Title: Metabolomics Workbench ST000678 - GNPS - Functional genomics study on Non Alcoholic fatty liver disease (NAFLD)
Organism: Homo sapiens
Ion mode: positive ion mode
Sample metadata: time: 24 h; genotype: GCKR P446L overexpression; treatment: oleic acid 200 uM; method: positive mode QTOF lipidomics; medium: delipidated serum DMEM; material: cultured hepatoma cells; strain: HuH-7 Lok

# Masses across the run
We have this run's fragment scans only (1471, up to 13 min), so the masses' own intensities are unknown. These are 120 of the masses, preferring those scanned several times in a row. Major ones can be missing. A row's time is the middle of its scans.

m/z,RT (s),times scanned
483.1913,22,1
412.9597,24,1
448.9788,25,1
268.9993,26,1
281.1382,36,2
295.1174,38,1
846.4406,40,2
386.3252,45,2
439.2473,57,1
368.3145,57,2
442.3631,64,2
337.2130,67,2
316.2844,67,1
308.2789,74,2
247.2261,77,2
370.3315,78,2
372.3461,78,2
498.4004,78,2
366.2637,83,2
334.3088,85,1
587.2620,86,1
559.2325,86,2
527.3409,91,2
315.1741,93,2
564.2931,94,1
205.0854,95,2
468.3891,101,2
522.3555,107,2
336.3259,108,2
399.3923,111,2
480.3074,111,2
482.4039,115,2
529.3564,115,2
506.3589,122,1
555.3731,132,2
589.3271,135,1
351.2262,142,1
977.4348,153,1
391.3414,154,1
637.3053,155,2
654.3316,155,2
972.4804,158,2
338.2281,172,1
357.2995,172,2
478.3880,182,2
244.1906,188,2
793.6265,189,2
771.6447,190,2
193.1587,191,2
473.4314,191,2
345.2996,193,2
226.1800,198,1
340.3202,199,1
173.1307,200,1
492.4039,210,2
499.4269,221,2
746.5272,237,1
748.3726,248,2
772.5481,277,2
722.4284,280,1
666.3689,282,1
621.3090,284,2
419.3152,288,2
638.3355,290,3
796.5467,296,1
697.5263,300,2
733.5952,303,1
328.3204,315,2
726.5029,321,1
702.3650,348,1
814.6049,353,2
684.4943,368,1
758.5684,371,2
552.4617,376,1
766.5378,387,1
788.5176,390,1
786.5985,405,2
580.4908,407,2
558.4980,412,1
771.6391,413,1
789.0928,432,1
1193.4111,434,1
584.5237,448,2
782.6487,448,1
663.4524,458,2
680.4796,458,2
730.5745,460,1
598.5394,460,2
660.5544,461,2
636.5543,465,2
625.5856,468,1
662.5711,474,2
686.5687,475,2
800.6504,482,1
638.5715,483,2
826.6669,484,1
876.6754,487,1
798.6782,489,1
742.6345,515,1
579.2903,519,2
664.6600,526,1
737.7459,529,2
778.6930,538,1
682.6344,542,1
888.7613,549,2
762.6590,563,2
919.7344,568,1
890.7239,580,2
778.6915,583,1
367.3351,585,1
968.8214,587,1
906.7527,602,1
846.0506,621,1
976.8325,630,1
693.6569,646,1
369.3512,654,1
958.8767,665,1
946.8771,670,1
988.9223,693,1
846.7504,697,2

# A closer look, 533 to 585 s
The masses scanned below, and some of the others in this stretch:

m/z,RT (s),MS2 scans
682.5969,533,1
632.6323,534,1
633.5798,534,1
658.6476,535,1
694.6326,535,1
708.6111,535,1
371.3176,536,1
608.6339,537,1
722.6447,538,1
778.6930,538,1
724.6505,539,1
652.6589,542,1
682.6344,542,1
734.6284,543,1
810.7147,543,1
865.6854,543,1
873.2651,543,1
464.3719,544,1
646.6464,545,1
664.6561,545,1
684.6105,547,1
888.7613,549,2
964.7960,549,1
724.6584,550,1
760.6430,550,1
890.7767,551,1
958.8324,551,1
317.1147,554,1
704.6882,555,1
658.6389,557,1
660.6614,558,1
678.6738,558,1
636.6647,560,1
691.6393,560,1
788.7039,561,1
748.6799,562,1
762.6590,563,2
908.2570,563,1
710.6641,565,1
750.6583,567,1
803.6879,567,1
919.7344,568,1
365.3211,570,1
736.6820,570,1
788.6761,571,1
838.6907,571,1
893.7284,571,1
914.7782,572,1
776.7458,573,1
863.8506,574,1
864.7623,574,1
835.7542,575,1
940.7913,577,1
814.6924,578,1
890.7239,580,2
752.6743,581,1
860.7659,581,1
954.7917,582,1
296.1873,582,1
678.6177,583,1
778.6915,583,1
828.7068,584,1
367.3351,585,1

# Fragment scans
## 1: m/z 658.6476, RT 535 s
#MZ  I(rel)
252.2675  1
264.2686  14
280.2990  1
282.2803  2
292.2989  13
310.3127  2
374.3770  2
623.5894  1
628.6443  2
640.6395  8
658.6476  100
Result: Cer 44:2;O2, C44H85NO3, [M+H-H2O]+; ceramide by its class-specific fragments. Sum composition; the individual chains are not resolved.
Fragment ions: 252.2675 = C17H34N+; 264.2686 = C18H34N+; 280.2990 = C19H38N+; 282.2803 = C18H36NO+; 292.2989 = C20H38N+; 374.3770 = C26H48N+; 640.6395 = C44H82NO+; 658.6476 = C44H84NO2+ precursor

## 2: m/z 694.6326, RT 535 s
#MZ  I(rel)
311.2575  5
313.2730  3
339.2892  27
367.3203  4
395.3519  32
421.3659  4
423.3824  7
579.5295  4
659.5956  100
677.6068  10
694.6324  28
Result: The fragments point to diacylglycerol: DG 18:1_22:1, C43H80O5, [M+NH4]+.
Fragment ions: 311.2575 = C19H35O3+; 339.2892 = C21H39O3+; 395.3519 = C25H47O3+; 423.3824 = C27H51O3+; 659.5956 = C43H79O4+; 677.6068 = C43H81O5+; 694.6324 = C43H84NO5+ precursor

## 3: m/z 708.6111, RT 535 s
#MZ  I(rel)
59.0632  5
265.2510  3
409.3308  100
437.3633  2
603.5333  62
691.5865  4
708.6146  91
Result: Ion C43H82NO6+, likely [M+NH4]+ of C43H78O6; structure open. Likely class: Glycerolipids.
Fragment ions: 409.3308 = C25H45O4+; 603.5333 = C39H71O4+; 708.6146 = C43H82NO6+ precursor

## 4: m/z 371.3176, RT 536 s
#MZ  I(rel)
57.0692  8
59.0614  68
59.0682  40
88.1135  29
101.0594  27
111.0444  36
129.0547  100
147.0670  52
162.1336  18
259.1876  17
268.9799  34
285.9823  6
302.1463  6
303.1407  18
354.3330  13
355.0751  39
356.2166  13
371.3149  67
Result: Low-mass fragments fit 129.0547 C6H9O3+, 111.0444 C6H7O2+, 57.0692 C4H9+.

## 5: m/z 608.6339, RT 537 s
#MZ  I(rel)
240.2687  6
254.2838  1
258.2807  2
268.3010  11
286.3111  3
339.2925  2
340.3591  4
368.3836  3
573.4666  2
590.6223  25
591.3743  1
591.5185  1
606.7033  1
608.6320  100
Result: Ion C40H82NO2+, likely [M+H]+ of C40H81NO2; structure open. Likely class: Fatty Acyls.
Fragment ions: 240.2687 = C16H34N+; 254.2838 = C17H36N+; 268.3010 = C18H38N+; 286.3111 = C18H40NO+; 590.6223 = C40H80NO+; 608.6320 = C40H82NO2+ precursor

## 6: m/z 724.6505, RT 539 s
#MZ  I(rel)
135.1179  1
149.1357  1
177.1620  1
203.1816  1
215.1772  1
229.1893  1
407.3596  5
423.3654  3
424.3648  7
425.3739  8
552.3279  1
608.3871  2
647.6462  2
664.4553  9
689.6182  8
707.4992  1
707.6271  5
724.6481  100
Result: Mass differences fit NH3 to 707.6271.

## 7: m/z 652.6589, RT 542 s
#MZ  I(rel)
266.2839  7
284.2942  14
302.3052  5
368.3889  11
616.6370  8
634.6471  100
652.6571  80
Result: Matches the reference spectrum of Cer 42:0;O2: C42H85NO3, ion [M+H]+.
Fragment ions: 266.2839 = C18H36N+; 284.2942 = C18H38NO+; 302.3052 = C18H40NO2+; 368.3889 = C24H50NO+; 616.6370 = C42H82NO+; 634.6471 = C42H84NO2+; 652.6571 = C42H86NO3+ precursor

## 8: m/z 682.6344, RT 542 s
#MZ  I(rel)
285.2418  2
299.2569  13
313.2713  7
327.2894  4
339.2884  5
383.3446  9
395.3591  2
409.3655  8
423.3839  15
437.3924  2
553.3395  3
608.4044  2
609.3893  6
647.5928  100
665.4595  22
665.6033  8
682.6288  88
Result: Best ion formula, uncertain: C42H84NO5+.
Fragment ions: 299.2569 = C18H35O3+; 313.2713 = C19H37O3+; 327.2894 = C20H39O3+; 339.2884 = C21H39O3+; 409.3655 = C26H49O3+; 423.3839 = C27H51O3+; 647.5928 = C42H79O4+; 665.6033 = C42H81O5+; 682.6288 = C42H84NO5+ precursor

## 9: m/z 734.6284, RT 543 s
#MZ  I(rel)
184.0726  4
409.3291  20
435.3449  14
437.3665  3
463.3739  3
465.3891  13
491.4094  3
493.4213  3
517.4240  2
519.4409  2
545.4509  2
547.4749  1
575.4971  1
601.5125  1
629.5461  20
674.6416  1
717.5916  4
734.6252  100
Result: Best ion formula, uncertain: C45H84NO6+.
Fragment ions: 409.3291 = C25H45O4+; 435.3449 = C27H47O4+; 491.4094 = C31H55O4+; 493.4213 = C31H57O4+; 517.4240 = C33H57O4+; 519.4409 = C33H59O4+; 629.5461 = C41H73O4+; 734.6252 = C45H84NO6+ precursor

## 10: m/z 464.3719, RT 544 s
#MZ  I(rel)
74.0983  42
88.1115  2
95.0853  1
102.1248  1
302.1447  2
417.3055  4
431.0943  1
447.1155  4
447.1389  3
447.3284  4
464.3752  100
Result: Best ion formula, uncertain: C28H50NO4+. This scan alone may not settle the call.

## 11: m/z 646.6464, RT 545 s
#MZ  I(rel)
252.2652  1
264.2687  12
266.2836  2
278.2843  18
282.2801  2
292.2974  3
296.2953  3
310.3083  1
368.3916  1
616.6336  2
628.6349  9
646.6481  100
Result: Composition C43H84NO2+; not identified further.
Fragment ions: 264.2687 = C18H34N+; 266.2836 = C18H36N+; 278.2843 = C19H36N+; 282.2801 = C18H36NO+; 296.2953 = C19H38NO+; 628.6349 = C43H82NO+; 646.6481 = C43H84NO2+ precursor

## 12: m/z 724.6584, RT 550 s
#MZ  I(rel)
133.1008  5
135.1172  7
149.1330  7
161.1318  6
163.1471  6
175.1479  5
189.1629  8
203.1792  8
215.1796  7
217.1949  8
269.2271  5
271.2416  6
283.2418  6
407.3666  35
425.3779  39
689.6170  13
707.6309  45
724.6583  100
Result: Ion C48H86NO3+, likely [M+NH4]+ of C48H82O3; structure open.
Fragment ions: 133.1008 = C10H13+; 135.1172 = C10H15+; 149.1330 = C11H17+; 161.1318 = C12H17+; 163.1471 = C12H19+; 175.1479 = C13H19+; 189.1629 = C14H21+; 203.1792 = C15H23+; 215.1796 = C16H23+; 217.1949 = C16H25+; 269.2271 = C20H29+; 271.2416 = C20H31+; 283.2418 = C21H31+; 407.3666 = C30H47+; 425.3779 = C30H49O+; 707.6309 = C48H83O3+; 724.6583 = C48H86NO3+ precursor

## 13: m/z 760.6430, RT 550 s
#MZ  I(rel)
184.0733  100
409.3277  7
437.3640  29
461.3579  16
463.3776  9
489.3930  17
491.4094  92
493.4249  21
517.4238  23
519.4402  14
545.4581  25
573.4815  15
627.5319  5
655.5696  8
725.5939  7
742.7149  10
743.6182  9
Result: [M+NH4]+ of TG 44:4, C47H82O6 (rule-based lipid annotation).
Fragment ions: 437.3640 = C27H49O4+; 463.3776 = C29H51O4+; 489.3930 = C31H53O4+; 491.4094 = C31H55O4+; 493.4249 = C31H57O4+; 517.4238 = C33H57O4+; 519.4402 = C33H59O4+; 545.4581 = C35H61O4+; 627.5319 = C41H71O4+; 743.6182 = C47H83O6+

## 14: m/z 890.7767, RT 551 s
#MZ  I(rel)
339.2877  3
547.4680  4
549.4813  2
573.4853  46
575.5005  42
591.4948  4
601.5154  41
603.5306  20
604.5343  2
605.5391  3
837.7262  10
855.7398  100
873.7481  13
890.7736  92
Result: Best ion formula, uncertain: C55H104NO7+.
Fragment ions: 573.4853 = C37H65O4+; 575.5005 = C37H67O4+; 591.4948 = C37H67O5+; 601.5154 = C39H69O4+; 603.5306 = C39H71O4+; 837.7262 = C55H97O5+; 855.7398 = C55H99O6+; 873.7481 = C55H101O7+; 890.7736 = C55H104NO7+ precursor

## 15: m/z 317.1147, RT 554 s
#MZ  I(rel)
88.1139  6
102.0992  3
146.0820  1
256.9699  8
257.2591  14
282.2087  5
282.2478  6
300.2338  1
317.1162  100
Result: Best ion formula, uncertain: C16H22KO4+. Another ion of the same compound would help confirm this.

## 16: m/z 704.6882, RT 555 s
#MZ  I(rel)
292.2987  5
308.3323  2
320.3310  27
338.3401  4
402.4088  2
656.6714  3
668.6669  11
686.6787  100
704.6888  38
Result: Ion C46H90NO3+, likely [M+H]+ of C46H89NO3; structure open. Likely class: Sphingolipids.
Fragment ions: 292.2987 = C20H38N+; 320.3310 = C22H42N+; 338.3401 = C22H44NO+; 668.6669 = C46H86NO+; 686.6787 = C46H88NO2+; 704.6888 = C46H90NO3+ precursor

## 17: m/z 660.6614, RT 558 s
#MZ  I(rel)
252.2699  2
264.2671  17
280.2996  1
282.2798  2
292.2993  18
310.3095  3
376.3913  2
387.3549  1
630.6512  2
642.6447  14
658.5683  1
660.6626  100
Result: Composition C44H86NO2+; not identified further.
Fragment ions: 264.2671 = C18H34N+; 280.2996 = C19H38N+; 282.2798 = C18H36NO+; 292.2993 = C20H38N+; 310.3095 = C20H40NO+; 376.3913 = C26H50N+; 630.6512 = C43H84NO+; 660.6626 = C44H86NO2+ precursor

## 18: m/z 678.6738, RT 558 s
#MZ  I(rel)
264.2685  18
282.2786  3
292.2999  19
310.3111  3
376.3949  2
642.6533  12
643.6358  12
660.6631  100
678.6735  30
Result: A weak lead: Cer 44:1;O2, C44H87NO3, [M+H]+.
Fragment ions: 264.2685 = C18H34N+; 292.2999 = C20H38N+; 642.6533 = C44H84NO+; 643.6358 = C44H83O2+; 660.6631 = C44H86NO2+; 678.6735 = C44H88NO3+ precursor

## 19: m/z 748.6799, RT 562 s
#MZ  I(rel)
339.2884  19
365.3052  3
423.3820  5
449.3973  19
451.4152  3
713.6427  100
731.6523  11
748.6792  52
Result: Ion C47H90NO5+, likely [M+NH4]+ of C47H86O5; structure open.
Fragment ions: 339.2884 = C21H39O3+; 423.3820 = C27H51O3+; 449.3973 = C29H53O3+; 713.6427 = C47H85O4+; 731.6523 = C47H87O5+; 748.6792 = C47H90NO5+ precursor

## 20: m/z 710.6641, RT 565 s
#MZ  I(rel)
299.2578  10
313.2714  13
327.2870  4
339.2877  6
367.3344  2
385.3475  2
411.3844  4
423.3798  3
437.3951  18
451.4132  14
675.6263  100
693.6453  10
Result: Composition C44H88NO5+; not identified further. Likely class: Glycerolipids.
Fragment ions: 299.2578 = C18H35O3+; 313.2714 = C19H37O3+; 339.2877 = C21H39O3+; 451.4132 = C29H55O3+; 675.6263 = C44H83O4+

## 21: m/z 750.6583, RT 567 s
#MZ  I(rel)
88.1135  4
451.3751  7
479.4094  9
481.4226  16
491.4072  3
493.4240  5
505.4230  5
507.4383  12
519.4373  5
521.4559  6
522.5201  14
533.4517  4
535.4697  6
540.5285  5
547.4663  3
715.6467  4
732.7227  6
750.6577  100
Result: Composition C46H88NO6+; not identified further. Likely class: Glycerolipids.
Fragment ions: 451.3751 = C28H51O4+; 479.4094 = C30H55O4+; 481.4226 = C30H57O4+; 491.4072 = C31H55O4+; 493.4240 = C31H57O4+; 505.4230 = C32H57O4+; 507.4383 = C32H59O4+; 519.4373 = C33H59O4+; 521.4559 = C33H61O4+; 522.5201 = C34H68NO2+; 535.4697 = C34H63O4+; 540.5285 = C38H68O+•; 715.6467 = C46H85NO4+•; 750.6577 = C46H88NO6+ precursor

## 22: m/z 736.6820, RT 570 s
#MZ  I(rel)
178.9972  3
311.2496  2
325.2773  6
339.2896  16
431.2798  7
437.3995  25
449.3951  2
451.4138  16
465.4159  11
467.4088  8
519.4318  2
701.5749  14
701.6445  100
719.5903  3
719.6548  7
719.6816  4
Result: DG 43:2, C46H86O5, [M+NH4]+; diacylglycerol by its class-specific fragments.
Fragment ions: 339.2896 = C21H39O3+; 437.3995 = C28H53O3+; 451.4138 = C29H55O3+; 467.4088 = C29H55O4+; 701.6445 = C46H85O4+; 719.6548 = C46H87O5+

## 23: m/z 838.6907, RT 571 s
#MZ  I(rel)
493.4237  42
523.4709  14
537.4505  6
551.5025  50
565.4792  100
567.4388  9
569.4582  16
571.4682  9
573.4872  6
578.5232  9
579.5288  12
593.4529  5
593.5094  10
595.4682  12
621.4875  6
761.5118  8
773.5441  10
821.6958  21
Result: [M+NH4]+ of TG 50:7, C53H88O6 (rule-based lipid annotation).
Fragment ions: 493.4237 = C31H57O4+; 523.4709 = C33H63O4+; 537.4505 = C33H61O5+; 551.5025 = C35H67O4+; 565.4792 = C35H65O5+; 567.4388 = C37H59O4+; 569.4582 = C37H61O4+; 571.4682 = C37H63O4+; 573.4872 = C37H65O4+; 593.4529 = C39H61O4+; 593.5094 = C37H69O5+; 595.4682 = C39H63O4+; 621.4875 = C41H65O4+

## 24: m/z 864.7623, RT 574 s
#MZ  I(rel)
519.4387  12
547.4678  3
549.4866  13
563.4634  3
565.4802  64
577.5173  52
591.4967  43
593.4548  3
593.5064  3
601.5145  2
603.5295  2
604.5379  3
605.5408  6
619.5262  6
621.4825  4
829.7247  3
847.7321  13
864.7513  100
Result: Best ion formula, uncertain: C53H102NO7+.
Fragment ions: 519.4387 = C33H59O4+; 547.4678 = C35H63O4+; 549.4866 = C35H65O4+; 563.4634 = C35H63O5+; 565.4802 = C35H65O5+; 577.5173 = C37H69O4+; 591.4967 = C37H67O5+; 619.5262 = C39H71O5+; 829.7247 = C53H97O6+; 847.7321 = C53H99O7+

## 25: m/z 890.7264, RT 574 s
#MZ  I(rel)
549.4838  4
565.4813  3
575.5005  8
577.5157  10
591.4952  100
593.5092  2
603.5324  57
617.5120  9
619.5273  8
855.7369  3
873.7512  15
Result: Ion C57H96NO6+, likely [M+NH4]+ of C57H92O6; structure open.
Fragment ions: 549.4838 = C35H65O4+; 575.5005 = C37H67O4+; 577.5157 = C37H69O4+; 591.4952 = C37H67O5+; 603.5324 = C39H71O4+; 617.5120 = C39H69O5+; 619.5273 = C39H71O5+

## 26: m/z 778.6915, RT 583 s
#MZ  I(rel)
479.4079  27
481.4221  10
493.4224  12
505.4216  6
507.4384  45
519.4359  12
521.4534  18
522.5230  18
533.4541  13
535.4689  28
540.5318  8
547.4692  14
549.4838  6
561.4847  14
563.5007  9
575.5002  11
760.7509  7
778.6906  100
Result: Composition C48H92NO6+; not identified further. Likely class: Glycerolipids.
Fragment ions: 479.4079 = C30H55O4+; 481.4221 = C30H57O4+; 493.4224 = C31H57O4+; 505.4216 = C32H57O4+; 507.4384 = C32H59O4+; 521.4534 = C33H61O4+; 522.5230 = C34H68NO2+; 533.4541 = C34H61O4+; 535.4689 = C34H63O4+; 540.5318 = C34H70NO3+; 547.4692 = C35H63O4+; 549.4838 = C35H65O4+; 561.4847 = C36H65O4+; 563.5007 = C36H67O4+; 575.5002 = C37H67O4+; 778.6906 = C48H92NO6+ precursor

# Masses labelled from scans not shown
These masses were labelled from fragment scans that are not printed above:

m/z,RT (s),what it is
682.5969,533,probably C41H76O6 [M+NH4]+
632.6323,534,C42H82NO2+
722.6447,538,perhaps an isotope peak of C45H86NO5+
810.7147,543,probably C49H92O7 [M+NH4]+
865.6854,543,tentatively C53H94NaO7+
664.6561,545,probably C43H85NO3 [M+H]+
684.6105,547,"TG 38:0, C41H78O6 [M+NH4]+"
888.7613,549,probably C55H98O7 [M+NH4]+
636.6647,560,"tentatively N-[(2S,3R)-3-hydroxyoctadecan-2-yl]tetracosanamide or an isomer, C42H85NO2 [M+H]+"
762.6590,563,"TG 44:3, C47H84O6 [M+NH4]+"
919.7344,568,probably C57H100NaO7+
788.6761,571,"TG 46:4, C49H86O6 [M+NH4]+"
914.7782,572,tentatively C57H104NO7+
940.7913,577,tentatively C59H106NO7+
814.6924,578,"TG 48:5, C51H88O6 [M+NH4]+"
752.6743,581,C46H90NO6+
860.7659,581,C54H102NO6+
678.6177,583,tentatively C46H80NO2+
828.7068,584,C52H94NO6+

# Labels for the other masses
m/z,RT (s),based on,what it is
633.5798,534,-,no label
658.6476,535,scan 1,"Cer 44:2;O2, C44H85NO3 [M+H-H2O]+"
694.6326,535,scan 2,"DG 18:1_22:1, C43H80O5 [M+NH4]+"
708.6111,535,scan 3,probably C43H78O6 [M+NH4]+
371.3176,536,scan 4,no label
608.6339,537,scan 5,probably C40H81NO2 [M+H]+
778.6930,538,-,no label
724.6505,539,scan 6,no label
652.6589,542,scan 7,"putatively Cer 42:0;O2, C42H85NO3 [M+H]+"
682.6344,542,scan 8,tentatively C42H84NO5+
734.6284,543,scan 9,tentatively C45H84NO6+
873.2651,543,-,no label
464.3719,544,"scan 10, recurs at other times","tentatively C28H50NO4+ (perhaps background, or a peak's tail)"
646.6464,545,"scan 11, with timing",probably [M+H-H2O]+ of the molecule that gives 664.6561 (C43H85NO3)
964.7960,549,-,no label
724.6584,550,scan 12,probably C48H82O3 [M+NH4]+
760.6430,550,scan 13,"TG 44:4, C47H82O6 [M+NH4]+"
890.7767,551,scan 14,tentatively C55H104NO7+
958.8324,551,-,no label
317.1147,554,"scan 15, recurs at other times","tentatively C16H22KO4+ (perhaps background, or a peak's tail)"
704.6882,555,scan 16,probably C46H89NO3 [M+H]+
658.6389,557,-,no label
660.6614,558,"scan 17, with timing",probably [M+H-H2O]+ of the molecule that gives 678.6738 (tentatively Cer 44:1;O2)
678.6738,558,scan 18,"tentatively Cer 44:1;O2, C44H87NO3 [M+H]+"
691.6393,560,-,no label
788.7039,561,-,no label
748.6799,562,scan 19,probably C47H86O5 [M+NH4]+
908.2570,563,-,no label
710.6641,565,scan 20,C44H88NO5+
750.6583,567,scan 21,C46H88NO6+
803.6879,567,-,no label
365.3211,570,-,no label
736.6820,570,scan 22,"DG 43:2, C46H86O5 [M+NH4]+"
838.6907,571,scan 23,"TG 50:7, C53H88O6 [M+NH4]+"
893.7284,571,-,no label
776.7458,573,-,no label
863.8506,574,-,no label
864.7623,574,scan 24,tentatively C53H102NO7+
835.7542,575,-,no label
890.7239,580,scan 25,probably C57H92O6 [M+NH4]+
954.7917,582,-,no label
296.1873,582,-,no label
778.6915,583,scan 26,C48H92NO6+
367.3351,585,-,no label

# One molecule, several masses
- At 545 s, 2 masses probably come from one molecule, C43H85NO3: 664.6561 [M+H]+ and 646.6464 [M+H-H2O]+.
- At 558 s, 2 masses probably come from one molecule, tentatively Cer 44:1;O2 (C44H87NO3): 678.6738 [M+H]+ and 660.6614 [M+H-H2O]+.